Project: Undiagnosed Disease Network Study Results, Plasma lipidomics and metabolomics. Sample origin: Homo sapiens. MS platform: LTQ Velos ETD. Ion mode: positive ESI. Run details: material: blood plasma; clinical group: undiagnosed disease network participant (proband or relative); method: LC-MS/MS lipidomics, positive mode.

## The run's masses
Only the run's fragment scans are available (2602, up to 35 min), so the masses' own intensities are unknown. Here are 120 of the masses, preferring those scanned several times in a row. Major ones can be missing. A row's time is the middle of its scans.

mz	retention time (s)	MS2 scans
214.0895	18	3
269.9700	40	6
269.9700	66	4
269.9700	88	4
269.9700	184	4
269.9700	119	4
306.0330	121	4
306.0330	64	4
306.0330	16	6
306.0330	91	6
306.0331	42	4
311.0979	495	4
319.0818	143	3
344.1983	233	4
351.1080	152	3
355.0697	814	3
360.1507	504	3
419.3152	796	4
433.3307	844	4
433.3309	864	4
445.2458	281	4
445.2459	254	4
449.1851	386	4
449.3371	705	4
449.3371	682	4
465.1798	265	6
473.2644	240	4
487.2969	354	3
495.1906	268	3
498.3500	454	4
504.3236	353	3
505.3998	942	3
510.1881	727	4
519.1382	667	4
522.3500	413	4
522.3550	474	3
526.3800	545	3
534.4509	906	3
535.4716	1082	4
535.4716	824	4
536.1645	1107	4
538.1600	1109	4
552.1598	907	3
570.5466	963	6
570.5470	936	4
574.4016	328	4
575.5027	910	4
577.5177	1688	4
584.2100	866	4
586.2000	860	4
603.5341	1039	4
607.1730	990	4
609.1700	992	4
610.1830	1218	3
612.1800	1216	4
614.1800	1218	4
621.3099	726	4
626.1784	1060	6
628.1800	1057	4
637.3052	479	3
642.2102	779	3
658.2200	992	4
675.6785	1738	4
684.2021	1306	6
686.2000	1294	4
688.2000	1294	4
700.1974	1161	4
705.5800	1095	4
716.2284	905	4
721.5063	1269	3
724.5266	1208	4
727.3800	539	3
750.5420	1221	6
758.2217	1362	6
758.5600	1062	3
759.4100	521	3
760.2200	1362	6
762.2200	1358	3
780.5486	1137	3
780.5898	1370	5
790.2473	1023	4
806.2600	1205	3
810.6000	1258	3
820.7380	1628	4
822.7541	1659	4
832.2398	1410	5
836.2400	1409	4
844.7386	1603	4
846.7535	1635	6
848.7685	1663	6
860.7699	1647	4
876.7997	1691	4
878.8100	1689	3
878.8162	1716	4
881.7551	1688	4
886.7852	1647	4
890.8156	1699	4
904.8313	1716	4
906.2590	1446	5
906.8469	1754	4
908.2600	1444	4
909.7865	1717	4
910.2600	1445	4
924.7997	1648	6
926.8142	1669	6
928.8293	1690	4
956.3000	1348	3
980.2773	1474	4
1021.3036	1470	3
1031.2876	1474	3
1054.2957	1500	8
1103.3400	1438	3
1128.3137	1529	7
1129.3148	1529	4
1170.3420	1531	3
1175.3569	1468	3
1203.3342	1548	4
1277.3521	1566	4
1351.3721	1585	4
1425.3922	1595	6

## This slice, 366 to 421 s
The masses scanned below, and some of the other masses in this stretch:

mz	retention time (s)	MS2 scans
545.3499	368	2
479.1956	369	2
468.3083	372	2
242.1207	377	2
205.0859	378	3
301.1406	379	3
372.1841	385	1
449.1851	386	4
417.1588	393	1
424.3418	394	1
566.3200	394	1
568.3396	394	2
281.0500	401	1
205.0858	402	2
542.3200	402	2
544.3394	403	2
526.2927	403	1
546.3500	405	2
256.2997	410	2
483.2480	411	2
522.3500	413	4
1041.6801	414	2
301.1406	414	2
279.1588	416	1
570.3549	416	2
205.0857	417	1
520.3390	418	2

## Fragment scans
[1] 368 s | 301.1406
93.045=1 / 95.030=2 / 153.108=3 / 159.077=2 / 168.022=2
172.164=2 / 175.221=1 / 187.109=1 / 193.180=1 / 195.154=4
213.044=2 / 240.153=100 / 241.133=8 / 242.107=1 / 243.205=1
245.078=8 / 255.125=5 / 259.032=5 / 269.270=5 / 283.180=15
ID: Composition C16H22NaO4+; not identified further. Another ion of the same compound would help confirm this. Some main peaks are unassigned, so the spectrum may be mixed.

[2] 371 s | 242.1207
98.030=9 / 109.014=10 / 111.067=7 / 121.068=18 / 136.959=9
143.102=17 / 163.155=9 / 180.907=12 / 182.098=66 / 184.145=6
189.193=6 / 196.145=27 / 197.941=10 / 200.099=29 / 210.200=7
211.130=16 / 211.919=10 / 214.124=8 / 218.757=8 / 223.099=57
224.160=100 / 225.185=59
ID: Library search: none. No formula scored well.

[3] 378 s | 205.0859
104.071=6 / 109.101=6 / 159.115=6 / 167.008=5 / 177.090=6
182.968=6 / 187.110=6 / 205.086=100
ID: Best ion formula, uncertain: C12H13O3+. This scan alone may not settle the call.

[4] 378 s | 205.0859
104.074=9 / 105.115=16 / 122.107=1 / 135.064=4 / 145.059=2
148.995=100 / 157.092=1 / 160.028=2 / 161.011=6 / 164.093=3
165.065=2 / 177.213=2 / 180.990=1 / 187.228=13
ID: Best ion formula, uncertain: C12H13O3+. This scan alone may not settle the call. Some main peaks are unassigned, so the spectrum may be mixed.

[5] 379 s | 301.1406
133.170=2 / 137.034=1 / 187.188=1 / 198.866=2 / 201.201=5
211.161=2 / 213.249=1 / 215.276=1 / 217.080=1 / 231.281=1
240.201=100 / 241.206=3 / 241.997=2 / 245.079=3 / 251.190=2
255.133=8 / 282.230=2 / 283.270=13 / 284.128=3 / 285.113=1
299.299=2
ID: Composition C16H22NaO4+; not identified further. Another ion of the same compound would help confirm this. Some main peaks are unassigned, so the spectrum may be mixed.

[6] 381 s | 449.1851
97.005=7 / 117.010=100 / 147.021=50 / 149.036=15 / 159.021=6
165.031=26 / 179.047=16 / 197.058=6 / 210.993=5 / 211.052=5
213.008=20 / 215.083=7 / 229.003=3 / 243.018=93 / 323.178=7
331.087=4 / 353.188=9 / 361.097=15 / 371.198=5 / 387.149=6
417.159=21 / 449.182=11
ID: Best ion formula, uncertain: C20H35O7P2+. (p = 0.58).
Peak formulas, by exact mass:
- 97.005 CH6O3P+
- 147.021 C5H8O3P+
- 149.036 C5H10O3P+
- 159.021 C6H8O3P+
- 165.031 C5H10O4P+
- 179.047 C6H12O4P+
- 210.993 C5H9O5P2+
- 211.052 C10H12O3P+
- 213.008 C5H11O5P2+
- 215.083 C10H16O3P+
- 243.018 C6H13O6P2+
- 323.178 C18H28O3P+
- 331.087 C14H21O5P2+
- 353.188 C19H30O4P+ (CH5O3P lost)
- 361.097 C15H23O6P2+ (C5H12O lost)
- 387.149 C18H29O5P2+ (C2H6O2 lost)
- 417.159 C19H31O6P2+ (CH4O lost)
- 449.182 C20H35O7P2+ precursor

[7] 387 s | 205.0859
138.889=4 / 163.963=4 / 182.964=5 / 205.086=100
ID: Best ion formula, uncertain: C12H13O3+.

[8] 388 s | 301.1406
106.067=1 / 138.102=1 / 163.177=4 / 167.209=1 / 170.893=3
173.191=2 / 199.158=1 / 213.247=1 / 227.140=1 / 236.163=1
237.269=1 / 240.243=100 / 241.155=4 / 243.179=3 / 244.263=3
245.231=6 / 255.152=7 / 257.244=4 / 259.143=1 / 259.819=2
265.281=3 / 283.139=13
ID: Composition C16H22NaO4+; not identified further. Another ion of the same compound would help confirm this. Some main peaks are unassigned, so the spectrum may be mixed.

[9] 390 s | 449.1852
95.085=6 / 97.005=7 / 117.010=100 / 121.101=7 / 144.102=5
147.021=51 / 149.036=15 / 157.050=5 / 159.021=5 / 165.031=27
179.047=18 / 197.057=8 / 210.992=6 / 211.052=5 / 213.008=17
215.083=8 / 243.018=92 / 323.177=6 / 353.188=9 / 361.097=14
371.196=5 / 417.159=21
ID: Best ion formula, uncertain: C20H35O7P2+. (p = 0.58).
Peak formulas, by exact mass:
- 95.085 C7H11+
- 97.005 CH6O3P+
- 121.101 C9H13+
- 147.021 C5H8O3P+
- 149.036 C5H10O3P+
- 157.050 C7H9O4+
- 159.021 C6H8O3P+
- 165.031 C5H10O4P+
- 179.047 C6H12O4P+
- 210.992 C5H9O5P2+
- 211.052 C10H12O3P+
- 213.008 C5H11O5P2+
- 215.083 C10H16O3P+
- 243.018 C6H13O6P2+
- 323.177 C18H28O3P+
- 353.188 C19H30O4P+ (CH5O3P lost)
- 361.097 C15H23O6P2+ (C5H12O lost)
- 417.159 C19H31O6P2+ (CH4O lost)

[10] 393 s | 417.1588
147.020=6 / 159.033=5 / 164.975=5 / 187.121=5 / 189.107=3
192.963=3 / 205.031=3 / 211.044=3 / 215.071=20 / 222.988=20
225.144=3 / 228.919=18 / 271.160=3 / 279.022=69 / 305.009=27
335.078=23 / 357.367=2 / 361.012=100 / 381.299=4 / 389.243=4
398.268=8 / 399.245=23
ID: Best ion formula, uncertain: C19H31O6P2+. This scan alone may not settle the call. Some main peaks are unassigned, so the spectrum may be mixed.

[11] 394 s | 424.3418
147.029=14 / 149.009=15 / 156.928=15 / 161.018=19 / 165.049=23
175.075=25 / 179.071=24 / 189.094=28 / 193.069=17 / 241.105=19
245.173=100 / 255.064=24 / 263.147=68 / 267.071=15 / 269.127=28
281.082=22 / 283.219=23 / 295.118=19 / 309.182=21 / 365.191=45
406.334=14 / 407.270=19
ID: Composition C25H46NO4+; not identified further. Some main peaks are unassigned, so the spectrum may be mixed.

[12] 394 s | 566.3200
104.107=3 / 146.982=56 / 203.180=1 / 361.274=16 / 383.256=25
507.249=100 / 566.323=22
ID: Probably LPC 20:4, C28H50NO7P, as [M+Na]+. (p = 0.85).
Peak formulas, by exact mass:
- 146.982 C2H5NaO4P+
- 361.274 C23H37O3+
- 507.249 C25H41NaO7P+ (C3H9N lost)
- 566.323 C28H50NNaO7P+ precursor

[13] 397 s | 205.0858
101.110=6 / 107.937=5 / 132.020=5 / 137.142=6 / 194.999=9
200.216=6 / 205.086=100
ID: Best ion formula, uncertain: C12H13O3+.

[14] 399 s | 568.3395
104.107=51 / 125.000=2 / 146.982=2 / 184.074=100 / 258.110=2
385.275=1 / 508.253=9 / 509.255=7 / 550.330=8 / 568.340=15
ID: A weak lead: LPC 22:6, C30H50NO7P, [M+H]+. (p = 0.56).
Peak formulas, by exact mass:
- 104.107 C5H14NO+
- 184.074 C5H15NO4P+
- 550.330 C30H49NO6P+ (H2O lost)
- 568.340 C30H51NO7P+ precursor

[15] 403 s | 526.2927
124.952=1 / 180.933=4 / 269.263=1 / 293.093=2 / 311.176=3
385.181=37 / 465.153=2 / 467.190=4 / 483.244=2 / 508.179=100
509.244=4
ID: Composition C27H45NO7P+; not identified further. This scan alone may not settle the call. Some main peaks are unassigned, so the spectrum may be mixed.

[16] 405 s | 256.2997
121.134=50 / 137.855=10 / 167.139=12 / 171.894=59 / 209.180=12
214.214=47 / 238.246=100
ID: Best ion formula, uncertain: C17H38N+. Some main peaks are unassigned, so the spectrum may be mixed.

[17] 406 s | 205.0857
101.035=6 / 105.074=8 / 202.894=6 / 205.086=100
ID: Best ion formula, uncertain: C12H13O3+. This scan alone may not settle the call.

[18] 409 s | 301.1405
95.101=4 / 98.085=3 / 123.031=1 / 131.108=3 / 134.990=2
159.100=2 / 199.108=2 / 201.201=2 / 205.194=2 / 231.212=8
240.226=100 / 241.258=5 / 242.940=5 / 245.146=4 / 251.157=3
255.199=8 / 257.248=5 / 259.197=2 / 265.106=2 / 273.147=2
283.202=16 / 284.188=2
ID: Composition C16H22NaO4+; not identified further. Another ion of the same compound would help confirm this. Some main peaks are unassigned, so the spectrum may be mixed.

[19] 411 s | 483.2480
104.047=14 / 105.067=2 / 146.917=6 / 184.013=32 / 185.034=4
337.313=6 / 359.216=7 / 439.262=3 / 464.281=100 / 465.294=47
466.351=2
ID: Best ion formula, uncertain: C23H41NaO7P+. Another ion of the same compound would help confirm this. Some main peaks are unassigned, so the spectrum may be mixed.

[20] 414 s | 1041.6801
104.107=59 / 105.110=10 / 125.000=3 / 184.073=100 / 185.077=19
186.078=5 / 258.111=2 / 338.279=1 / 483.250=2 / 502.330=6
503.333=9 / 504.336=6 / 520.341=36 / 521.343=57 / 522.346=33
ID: Best ion formula, uncertain: C52H101N2O14P2+. What was isolated is the M+2 isotope of that ion. (p = 0.78)

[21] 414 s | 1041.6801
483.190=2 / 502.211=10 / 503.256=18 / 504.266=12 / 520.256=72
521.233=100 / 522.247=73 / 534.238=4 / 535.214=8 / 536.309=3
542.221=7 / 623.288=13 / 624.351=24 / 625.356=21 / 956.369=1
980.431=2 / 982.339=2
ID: Best ion formula, uncertain: C52H101N2O14P2+. What was isolated is the M+2 isotope of that ion.

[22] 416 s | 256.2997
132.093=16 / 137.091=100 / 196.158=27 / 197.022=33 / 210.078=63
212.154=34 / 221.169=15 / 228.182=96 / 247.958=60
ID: Best ion formula, uncertain: C17H38N+. Some main peaks are unassigned, so the spectrum may be mixed.

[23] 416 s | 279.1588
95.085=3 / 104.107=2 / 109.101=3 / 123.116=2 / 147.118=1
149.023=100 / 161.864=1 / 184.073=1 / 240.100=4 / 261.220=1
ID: [M+H]+ of C16H22O4; a weak lead is Dibutyl phthalate, CCCCOC(=O)c1ccccc1C(=O)OCCCC or something close to it. (p = 0.52). Class: Benzene and substituted derivatives.
Peak formulas, by exact mass:
- 149.023 C8H5O3+

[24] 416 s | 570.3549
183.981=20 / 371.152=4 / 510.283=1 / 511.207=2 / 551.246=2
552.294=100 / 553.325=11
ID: Composition C30H53NO7P+; not identified further. This scan alone may not settle the call. Some main peaks are unassigned, so the spectrum may be mixed.

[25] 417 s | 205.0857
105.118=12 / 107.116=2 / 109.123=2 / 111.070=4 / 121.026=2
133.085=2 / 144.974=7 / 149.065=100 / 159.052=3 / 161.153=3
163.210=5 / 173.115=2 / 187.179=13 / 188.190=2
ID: Best ion formula, uncertain: C12H13O3+. This scan alone may not settle the call. Some main peaks are unassigned, so the spectrum may be mixed.

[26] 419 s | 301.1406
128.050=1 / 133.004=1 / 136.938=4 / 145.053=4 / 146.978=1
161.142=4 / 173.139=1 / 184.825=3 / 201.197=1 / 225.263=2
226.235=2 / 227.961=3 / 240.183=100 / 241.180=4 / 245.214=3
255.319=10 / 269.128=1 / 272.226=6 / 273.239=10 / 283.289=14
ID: Composition C16H22NaO4+; not identified further. Another ion of the same compound would help confirm this. Some main peaks are unassigned, so the spectrum may be mixed.

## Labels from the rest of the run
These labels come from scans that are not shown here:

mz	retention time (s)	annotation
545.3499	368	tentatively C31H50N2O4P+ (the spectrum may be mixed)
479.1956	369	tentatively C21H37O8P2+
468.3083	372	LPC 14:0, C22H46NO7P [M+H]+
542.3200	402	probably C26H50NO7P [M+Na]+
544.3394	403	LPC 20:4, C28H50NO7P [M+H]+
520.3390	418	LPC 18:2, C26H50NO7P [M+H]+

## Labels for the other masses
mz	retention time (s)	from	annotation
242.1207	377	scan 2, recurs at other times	not assigned (perhaps background, or a peak's tail)
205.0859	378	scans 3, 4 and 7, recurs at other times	tentatively C12H13O3+ (perhaps background, or a peak's tail)
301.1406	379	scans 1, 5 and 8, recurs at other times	probably C16H22NaO4+ (the spectrum may be mixed) (perhaps background, or a peak's tail)
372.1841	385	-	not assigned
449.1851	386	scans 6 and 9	tentatively C20H35O7P2+
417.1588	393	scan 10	tentatively C19H31O6P2+ (the spectrum may be mixed)
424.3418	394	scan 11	probably C25H46NO4+ (the spectrum may be mixed)
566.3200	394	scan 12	likely LPC 20:4, C28H50NO7P [M+Na]+
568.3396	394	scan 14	tentatively LPC 22:6, C30H50NO7P [M+H]+
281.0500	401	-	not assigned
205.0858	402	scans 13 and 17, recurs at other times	tentatively C12H13O3+ (perhaps background, or a peak's tail)
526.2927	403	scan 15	probably C27H45NO7P+ (the spectrum may be mixed)
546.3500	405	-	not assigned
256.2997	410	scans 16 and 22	tentatively C17H38N+ (the spectrum may be mixed)
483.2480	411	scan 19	tentatively C23H41NaO7P+ (the spectrum may be mixed)
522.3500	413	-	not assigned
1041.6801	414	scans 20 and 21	perhaps an isotope peak of C52H101N2O14P2+
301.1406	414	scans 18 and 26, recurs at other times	probably C16H22NaO4+ (the spectrum may be mixed) (perhaps background, or a peak's tail)
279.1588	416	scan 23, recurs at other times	tentatively Dibutyl phthalate or an isomer, C16H22O4 [M+H]+, usually a lab contaminant (perhaps background, or a peak's tail)
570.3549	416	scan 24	probably C30H53NO7P+ (the spectrum may be mixed)
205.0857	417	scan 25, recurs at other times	tentatively C12H13O3+ (the spectrum may be mixed) (perhaps background, or a peak's tail)